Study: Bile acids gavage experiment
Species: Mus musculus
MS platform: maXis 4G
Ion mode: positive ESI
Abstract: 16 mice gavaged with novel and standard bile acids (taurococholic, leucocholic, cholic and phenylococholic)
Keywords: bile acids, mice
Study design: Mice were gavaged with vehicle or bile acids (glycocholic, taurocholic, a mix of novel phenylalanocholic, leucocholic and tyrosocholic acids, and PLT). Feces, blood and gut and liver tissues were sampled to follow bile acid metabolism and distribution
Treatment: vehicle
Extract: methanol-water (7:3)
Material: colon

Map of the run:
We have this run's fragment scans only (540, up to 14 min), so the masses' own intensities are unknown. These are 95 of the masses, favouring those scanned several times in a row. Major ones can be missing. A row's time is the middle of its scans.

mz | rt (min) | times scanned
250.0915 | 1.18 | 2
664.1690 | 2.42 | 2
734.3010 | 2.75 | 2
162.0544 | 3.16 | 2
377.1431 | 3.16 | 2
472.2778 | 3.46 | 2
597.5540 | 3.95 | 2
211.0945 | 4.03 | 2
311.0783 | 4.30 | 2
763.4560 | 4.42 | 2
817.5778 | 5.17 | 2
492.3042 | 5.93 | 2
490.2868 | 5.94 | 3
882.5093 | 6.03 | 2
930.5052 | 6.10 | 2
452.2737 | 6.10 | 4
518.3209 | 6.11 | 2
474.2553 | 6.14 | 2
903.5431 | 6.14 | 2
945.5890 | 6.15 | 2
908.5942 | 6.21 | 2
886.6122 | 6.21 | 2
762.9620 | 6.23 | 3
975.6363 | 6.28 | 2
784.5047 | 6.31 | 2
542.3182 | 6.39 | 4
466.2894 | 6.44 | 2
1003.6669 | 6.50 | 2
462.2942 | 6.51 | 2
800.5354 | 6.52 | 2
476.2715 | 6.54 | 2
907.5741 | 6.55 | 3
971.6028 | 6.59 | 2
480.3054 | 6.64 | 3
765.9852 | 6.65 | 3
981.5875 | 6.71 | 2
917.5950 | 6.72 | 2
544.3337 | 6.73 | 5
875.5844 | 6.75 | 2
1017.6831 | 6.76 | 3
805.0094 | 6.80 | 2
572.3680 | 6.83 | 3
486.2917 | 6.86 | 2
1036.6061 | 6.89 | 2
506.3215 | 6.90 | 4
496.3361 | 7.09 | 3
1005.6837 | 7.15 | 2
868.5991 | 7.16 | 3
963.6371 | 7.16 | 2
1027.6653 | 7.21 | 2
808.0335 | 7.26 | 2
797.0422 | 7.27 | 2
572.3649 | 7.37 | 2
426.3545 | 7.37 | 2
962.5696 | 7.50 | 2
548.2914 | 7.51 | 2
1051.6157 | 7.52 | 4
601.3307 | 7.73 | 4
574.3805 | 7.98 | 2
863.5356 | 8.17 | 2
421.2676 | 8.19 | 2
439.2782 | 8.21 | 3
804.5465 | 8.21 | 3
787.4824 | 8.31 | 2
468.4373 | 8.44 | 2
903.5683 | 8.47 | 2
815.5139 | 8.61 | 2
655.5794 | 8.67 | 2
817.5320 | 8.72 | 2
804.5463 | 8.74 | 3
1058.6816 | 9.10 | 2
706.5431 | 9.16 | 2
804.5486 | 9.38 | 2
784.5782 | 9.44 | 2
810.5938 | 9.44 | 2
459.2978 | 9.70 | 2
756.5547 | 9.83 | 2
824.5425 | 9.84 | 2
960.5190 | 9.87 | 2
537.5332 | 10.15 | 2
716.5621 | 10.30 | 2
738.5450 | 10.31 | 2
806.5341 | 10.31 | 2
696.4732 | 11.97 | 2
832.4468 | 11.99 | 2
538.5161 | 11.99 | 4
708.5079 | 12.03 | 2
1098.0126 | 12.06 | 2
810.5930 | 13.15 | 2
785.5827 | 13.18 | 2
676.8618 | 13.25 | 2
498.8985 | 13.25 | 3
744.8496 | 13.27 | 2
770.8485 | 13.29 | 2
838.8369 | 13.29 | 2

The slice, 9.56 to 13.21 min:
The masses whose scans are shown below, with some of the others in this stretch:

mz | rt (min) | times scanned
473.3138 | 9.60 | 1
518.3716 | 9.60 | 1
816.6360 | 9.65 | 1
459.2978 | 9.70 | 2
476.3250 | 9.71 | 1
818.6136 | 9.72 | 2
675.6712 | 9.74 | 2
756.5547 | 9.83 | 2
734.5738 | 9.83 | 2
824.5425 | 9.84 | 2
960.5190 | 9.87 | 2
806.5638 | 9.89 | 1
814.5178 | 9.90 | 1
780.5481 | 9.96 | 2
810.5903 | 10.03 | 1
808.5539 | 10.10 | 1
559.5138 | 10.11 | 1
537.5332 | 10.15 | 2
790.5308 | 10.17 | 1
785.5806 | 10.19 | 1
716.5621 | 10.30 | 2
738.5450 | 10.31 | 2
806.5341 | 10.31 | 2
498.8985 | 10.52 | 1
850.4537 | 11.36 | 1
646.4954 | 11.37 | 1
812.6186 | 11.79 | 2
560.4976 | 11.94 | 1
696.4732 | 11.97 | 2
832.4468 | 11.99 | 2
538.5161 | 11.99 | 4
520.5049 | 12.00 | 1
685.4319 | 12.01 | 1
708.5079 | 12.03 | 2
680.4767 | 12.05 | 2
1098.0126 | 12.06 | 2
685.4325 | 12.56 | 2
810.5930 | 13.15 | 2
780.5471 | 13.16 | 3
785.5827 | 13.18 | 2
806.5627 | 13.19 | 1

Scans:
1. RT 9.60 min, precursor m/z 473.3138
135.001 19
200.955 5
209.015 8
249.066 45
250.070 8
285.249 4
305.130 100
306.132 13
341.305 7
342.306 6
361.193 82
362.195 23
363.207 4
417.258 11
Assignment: Ion C29H46O3P+, likely [M+H]+ of C29H45O3P; structure open. Estimated probability 0.91. Class: Benzene and substituted derivatives.
Possible structures for C29H45O3P [M+H]+ (probability): CC(C)(C)c1ccc(OP(C)(=O)Oc2ccc(C(C)(C)C)cc2C(C)(C)C)c(C(C)(C)C)c1: 0.25; bis(2,4-ditert-butylphenyl) methyl phosphite, COP(Oc1ccc(C(C)(C)C)cc1C(C)(C)C)Oc1ccc(C(C)(C)C)cc1C(C)(C)C: 0.14; Cc1cc(C(C)(C)C)c(OP(O)Oc2ccc(C(C)(C)C)cc2C(C)(C)C)c(C(C)(C)C)c1: 0.11; other: 0.50
Peak formulas, by exact mass: 305.130 C17H22O3P+ loss of C12H24; 361.193 C21H30O3P+ loss of C8H16; 363.207 C21H32O3P+ loss of C8H14

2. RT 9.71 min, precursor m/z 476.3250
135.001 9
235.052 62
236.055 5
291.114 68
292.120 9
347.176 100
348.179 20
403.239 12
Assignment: [M+NH4]+ of C28H43O3P; best candidate, uncertain: bis(2,4-ditert-butylphenyl) hydrogen phosphite, CC(C)(C)c1ccc(OP(O)Oc2ccc(C(C)(C)C)cc2C(C)(C)C)c(C(C)(C)C)c1. Estimated probability 0.57.
Possible structures for C28H43O3P [M+NH4]+ (probability): bis(2,4-ditert-butylphenyl) hydrogen phosphite, CC(C)(C)c1ccc(OP(O)Oc2ccc(C(C)(C)C)cc2C(C)(C)C)c(C(C)(C)C)c1: 0.57; other: 0.43
Peak formulas, by exact mass: 235.052 C12H12O3P+; 291.114 C16H20O3P+ loss of C12H27N; 347.176 C20H28O3P+ loss of C8H19N; 403.239 C24H36O3P+ loss of C4H11N

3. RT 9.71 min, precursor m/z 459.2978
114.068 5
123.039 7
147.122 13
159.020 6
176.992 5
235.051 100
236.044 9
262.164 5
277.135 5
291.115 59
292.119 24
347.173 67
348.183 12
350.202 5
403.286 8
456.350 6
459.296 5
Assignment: Appears at about the same time as scan 2, and the two masses fit one molecule, C28H43O3P, as [M+NH4]+ there and [M+H]+ here. The ion is then C28H44O3P+.
Peak formulas, by exact mass: 159.020 C6H8O3P+; 235.051 C12H12O3P+; 291.115 C16H20O3P+ loss of C12H24

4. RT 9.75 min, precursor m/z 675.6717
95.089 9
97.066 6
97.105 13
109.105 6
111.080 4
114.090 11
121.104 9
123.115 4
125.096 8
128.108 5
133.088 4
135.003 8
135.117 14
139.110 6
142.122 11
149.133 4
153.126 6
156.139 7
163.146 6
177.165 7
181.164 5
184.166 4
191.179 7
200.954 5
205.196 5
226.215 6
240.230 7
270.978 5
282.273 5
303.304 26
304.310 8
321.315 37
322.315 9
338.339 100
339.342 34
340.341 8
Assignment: The ion is C44H87N2O2+. This scan alone may not settle the call.

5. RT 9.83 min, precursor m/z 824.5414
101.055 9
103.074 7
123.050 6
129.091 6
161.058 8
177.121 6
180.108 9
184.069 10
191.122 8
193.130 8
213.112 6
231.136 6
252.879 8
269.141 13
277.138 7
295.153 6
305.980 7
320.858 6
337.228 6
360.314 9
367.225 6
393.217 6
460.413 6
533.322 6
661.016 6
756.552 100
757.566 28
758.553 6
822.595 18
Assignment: Ion formula probably C45H79NO10P+. This scan alone may not settle the call. Estimated probability 0.74.
Peak formulas, by exact mass: 129.091 C7H13O2+; 213.112 C11H17O4+; 269.141 C17H19NO2+•; 295.153 C16H23O5+; 367.225 C17H36O6P+; 393.217 C22H34O4P+; 460.413 C30H54NO2+; 533.322 C27H50O8P+

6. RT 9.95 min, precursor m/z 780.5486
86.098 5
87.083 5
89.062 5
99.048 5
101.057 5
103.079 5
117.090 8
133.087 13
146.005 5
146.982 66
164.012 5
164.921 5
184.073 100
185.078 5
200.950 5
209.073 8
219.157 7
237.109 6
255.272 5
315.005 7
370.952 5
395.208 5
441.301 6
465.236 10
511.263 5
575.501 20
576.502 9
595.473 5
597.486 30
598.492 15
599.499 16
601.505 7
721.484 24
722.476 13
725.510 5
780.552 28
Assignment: Ion formula probably C42H80NNaO8P+. Estimated probability 0.62. Class: Glycerophospholipids.
Peak formulas, by exact mass: 117.090 C6H13O2+; 146.982 C2H5NaO4P+; 237.109 C11H18NaO4+; 465.236 C23H39NaO6P+; 598.492 C33H70NNaO4P+ loss of C9H10O4; 599.499 C37H68NaO4+ loss of C5H12NO4P; 722.476 C38H70NNaO8P+ loss of C4H10; 780.552 C42H80NNaO8P+ precursor

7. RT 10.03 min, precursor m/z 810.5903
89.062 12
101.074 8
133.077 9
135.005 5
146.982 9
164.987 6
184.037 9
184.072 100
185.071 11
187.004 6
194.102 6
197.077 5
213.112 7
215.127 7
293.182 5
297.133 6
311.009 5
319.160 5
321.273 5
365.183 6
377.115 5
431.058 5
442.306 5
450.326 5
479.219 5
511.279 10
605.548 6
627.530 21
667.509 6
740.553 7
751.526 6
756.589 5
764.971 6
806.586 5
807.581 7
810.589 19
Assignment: Ion formula probably C46H85NO8P+. This scan alone may not settle the call. Estimated probability 0.82.
Peak formulas, by exact mass: 184.037 C4H11NO5P+; 194.102 C7H16NO5+; 213.112 C11H17O4+; 215.127 C11H19O4+; 605.548 C39H73O4+; 667.509 C39H72O6P+ loss of C7H13NO2; 751.526 C43H76O8P+ loss of C3H9N; 756.589 C43H83NO7P+ loss of C3H2O

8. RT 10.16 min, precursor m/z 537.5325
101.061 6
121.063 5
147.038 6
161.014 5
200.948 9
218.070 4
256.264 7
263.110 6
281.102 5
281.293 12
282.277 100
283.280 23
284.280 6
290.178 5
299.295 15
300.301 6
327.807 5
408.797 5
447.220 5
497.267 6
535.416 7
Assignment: Ion formula probably C34H69N2O2+. This scan alone may not settle the call.

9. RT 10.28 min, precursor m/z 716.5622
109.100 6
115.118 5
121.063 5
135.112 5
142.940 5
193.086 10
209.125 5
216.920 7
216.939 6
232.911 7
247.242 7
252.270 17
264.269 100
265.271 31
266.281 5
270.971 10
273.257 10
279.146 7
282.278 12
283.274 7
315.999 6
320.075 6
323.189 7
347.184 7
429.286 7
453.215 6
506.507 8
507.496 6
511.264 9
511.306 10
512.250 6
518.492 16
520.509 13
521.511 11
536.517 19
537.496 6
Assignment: Ion C40H78NO9+, likely [M+H]+ of C40H77NO9; structure open. Estimated probability 0.76. Class: Sphingolipids.
Peak formulas, by exact mass: 193.086 C11H13O3+; 247.242 C18H31+; 264.269 C18H34N+; 273.257 C20H33+; 282.278 C18H36NO+; 347.184 C20H27O5+; 429.286 C23H41O7+; 518.492 C34H64NO2+ loss of C6H14O7; 520.509 C34H66NO2+ loss of C6H12O7; 521.511 C38H65+

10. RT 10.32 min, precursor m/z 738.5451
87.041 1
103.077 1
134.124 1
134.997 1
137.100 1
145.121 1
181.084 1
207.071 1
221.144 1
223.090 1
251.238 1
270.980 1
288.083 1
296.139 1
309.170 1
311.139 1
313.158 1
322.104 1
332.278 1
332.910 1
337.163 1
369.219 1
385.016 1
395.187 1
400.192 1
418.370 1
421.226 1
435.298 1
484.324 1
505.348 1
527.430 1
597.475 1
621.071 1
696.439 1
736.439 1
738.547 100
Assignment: Appears at about the same time as scan 9, and the two masses fit one molecule, C40H77NO9, as [M+H]+ there and [M+Na]+ here. The ion is then C40H77NNaO9+.

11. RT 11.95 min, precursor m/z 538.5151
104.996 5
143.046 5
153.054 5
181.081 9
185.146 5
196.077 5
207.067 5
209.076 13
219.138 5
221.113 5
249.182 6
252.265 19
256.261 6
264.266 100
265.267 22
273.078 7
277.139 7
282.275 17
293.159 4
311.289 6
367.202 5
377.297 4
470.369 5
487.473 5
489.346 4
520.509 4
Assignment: The ion is C34H68NO3+. This scan alone may not settle the call.

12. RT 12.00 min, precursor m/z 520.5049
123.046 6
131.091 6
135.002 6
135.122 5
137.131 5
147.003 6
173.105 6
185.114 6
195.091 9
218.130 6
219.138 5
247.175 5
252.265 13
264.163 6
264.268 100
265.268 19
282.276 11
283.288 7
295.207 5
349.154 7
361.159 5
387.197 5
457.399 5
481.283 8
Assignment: Lipid: Cer 18:1;O2/16:0 (C34H67NO3, [M+H-H2O]+).
Peak formulas, by exact mass: 264.268 C18H34N+

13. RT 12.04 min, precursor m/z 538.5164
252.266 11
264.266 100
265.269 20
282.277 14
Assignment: The ion is C34H68NO3+. This scan alone may not settle the call.

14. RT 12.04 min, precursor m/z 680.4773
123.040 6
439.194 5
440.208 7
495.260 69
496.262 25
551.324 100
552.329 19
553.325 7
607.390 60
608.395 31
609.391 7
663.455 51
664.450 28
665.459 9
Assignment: Ion formula probably C42H67NO4P+.

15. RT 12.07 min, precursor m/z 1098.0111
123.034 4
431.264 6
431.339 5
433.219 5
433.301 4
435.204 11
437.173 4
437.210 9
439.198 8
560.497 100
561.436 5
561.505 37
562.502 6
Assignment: Ion formula probably C68H134N2NaO6+. Another ion of the same compound would help confirm this. Some main peaks are unassigned, so the spectrum may be mixed.

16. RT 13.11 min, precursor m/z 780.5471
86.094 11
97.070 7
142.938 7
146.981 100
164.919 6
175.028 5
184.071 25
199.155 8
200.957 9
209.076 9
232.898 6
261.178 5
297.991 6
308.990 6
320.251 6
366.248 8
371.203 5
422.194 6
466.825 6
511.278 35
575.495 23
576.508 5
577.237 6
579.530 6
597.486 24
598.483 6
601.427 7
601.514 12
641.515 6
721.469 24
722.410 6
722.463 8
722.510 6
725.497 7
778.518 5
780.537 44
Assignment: The ion is C44H79NO8P+.

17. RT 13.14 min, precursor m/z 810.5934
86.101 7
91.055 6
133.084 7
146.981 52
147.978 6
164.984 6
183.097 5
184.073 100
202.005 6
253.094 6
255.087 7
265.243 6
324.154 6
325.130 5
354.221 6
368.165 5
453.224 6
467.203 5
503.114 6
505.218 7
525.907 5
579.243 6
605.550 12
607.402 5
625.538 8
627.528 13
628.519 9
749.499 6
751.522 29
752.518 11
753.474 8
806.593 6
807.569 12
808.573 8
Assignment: Probably PC 38:4, C46H84NO8P, as [M+H]+. Estimated probability 0.76.
Peak formulas, by exact mass: 91.055 C7H7+; 605.550 C39H73O4+

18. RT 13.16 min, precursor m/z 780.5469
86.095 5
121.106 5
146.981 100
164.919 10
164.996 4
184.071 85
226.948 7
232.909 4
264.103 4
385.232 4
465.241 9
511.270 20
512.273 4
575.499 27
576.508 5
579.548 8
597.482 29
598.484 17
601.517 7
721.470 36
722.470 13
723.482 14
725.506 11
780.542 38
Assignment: Tentatively the lipid PC 34:2 (C42H80NO8P, [M+Na]+). Estimated probability 0.55.
Peak formulas, by exact mass: 146.981 C2H5NaO4P+; 264.103 C17H14NO2+; 575.499 C35H68NaO4+; 722.470 C38H70NNaO8P+ loss of C4H10; 723.482 C38H71NNaO8P+•; 725.506 C39H75NaO8P+ loss of C3H5N

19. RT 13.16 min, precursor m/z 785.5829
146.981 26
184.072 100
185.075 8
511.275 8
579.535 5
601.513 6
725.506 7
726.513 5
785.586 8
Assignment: [M+H]+ of PC 36:3, C44H82NO8P. The selected precursor is its M+1 isotope peak. Estimated probability 0.93.

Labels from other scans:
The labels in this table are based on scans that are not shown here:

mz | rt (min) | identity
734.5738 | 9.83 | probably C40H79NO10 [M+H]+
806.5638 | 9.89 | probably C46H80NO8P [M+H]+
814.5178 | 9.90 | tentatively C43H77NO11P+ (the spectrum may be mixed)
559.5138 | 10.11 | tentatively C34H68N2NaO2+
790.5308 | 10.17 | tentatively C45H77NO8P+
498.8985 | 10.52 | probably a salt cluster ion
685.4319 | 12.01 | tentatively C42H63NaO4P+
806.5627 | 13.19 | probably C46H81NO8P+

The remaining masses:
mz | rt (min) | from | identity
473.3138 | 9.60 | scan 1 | probably C29H45O3P [M+H]+
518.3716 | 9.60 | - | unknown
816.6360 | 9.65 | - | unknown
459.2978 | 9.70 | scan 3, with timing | probably [M+H]+ of the molecule that gives 476.3250 (C28H43O3P), usually a lab contaminant
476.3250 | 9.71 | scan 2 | tentatively bis(2,4-ditert-butylphenyl) hydrogen phosphite, C28H43O3P [M+NH4]+, usually a lab contaminant
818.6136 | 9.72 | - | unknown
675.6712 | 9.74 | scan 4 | probably C44H87N2O2+
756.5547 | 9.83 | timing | probably [M+Na]+ of the molecule that gives 734.5738 (C40H79NO10)
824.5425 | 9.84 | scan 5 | tentatively C45H79NO10P+
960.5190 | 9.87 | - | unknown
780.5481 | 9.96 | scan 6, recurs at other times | tentatively C42H80NNaO8P+ (perhaps background, or a peak's tail)
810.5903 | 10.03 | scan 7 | tentatively C46H85NO8P+
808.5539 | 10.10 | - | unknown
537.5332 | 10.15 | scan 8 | tentatively C34H69N2O2+
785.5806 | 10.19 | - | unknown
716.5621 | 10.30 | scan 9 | probably C40H77NO9 [M+H]+
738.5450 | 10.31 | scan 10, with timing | probably [M+Na]+ of the molecule that gives 716.5621 (C40H77NO9)
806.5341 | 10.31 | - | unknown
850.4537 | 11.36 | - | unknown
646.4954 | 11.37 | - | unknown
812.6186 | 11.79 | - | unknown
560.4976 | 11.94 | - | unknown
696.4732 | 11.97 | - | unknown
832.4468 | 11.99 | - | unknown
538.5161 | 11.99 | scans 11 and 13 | probably C34H68NO3+
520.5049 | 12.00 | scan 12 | Cer 18:1;O2/16:0, C34H67NO3 [M+H-H2O]+
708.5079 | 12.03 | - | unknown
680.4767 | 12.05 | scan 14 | tentatively C42H67NO4P+
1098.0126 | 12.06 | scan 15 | tentatively C68H134N2NaO6+ (the spectrum may be mixed)
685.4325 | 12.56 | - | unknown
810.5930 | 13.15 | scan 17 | likely PC 38:4, C46H84NO8P [M+H]+
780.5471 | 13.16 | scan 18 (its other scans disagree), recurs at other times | tentatively PC 34:2, C42H80NO8P [M+Na]+ (perhaps background, or a peak's tail)
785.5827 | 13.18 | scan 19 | perhaps an isotope peak of C44H83NO8P+

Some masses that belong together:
- At 9.71 min, 2 masses probably come from one molecule, tentatively bis(2,4-ditert-butylphenyl) hydrogen phosphite (C28H43O3P), usually a lab contaminant: 476.3250 [M+NH4]+ and 459.2978 [M+H]+.
- At 9.83 min, 2 masses probably come from one molecule, C40H79NO10: 734.5738 [M+H]+ and 756.5547 [M+Na]+.
- At 10.30 min, 2 masses probably come from one molecule, C40H77NO9: 716.5621 [M+H]+ and 738.5450 [M+Na]+.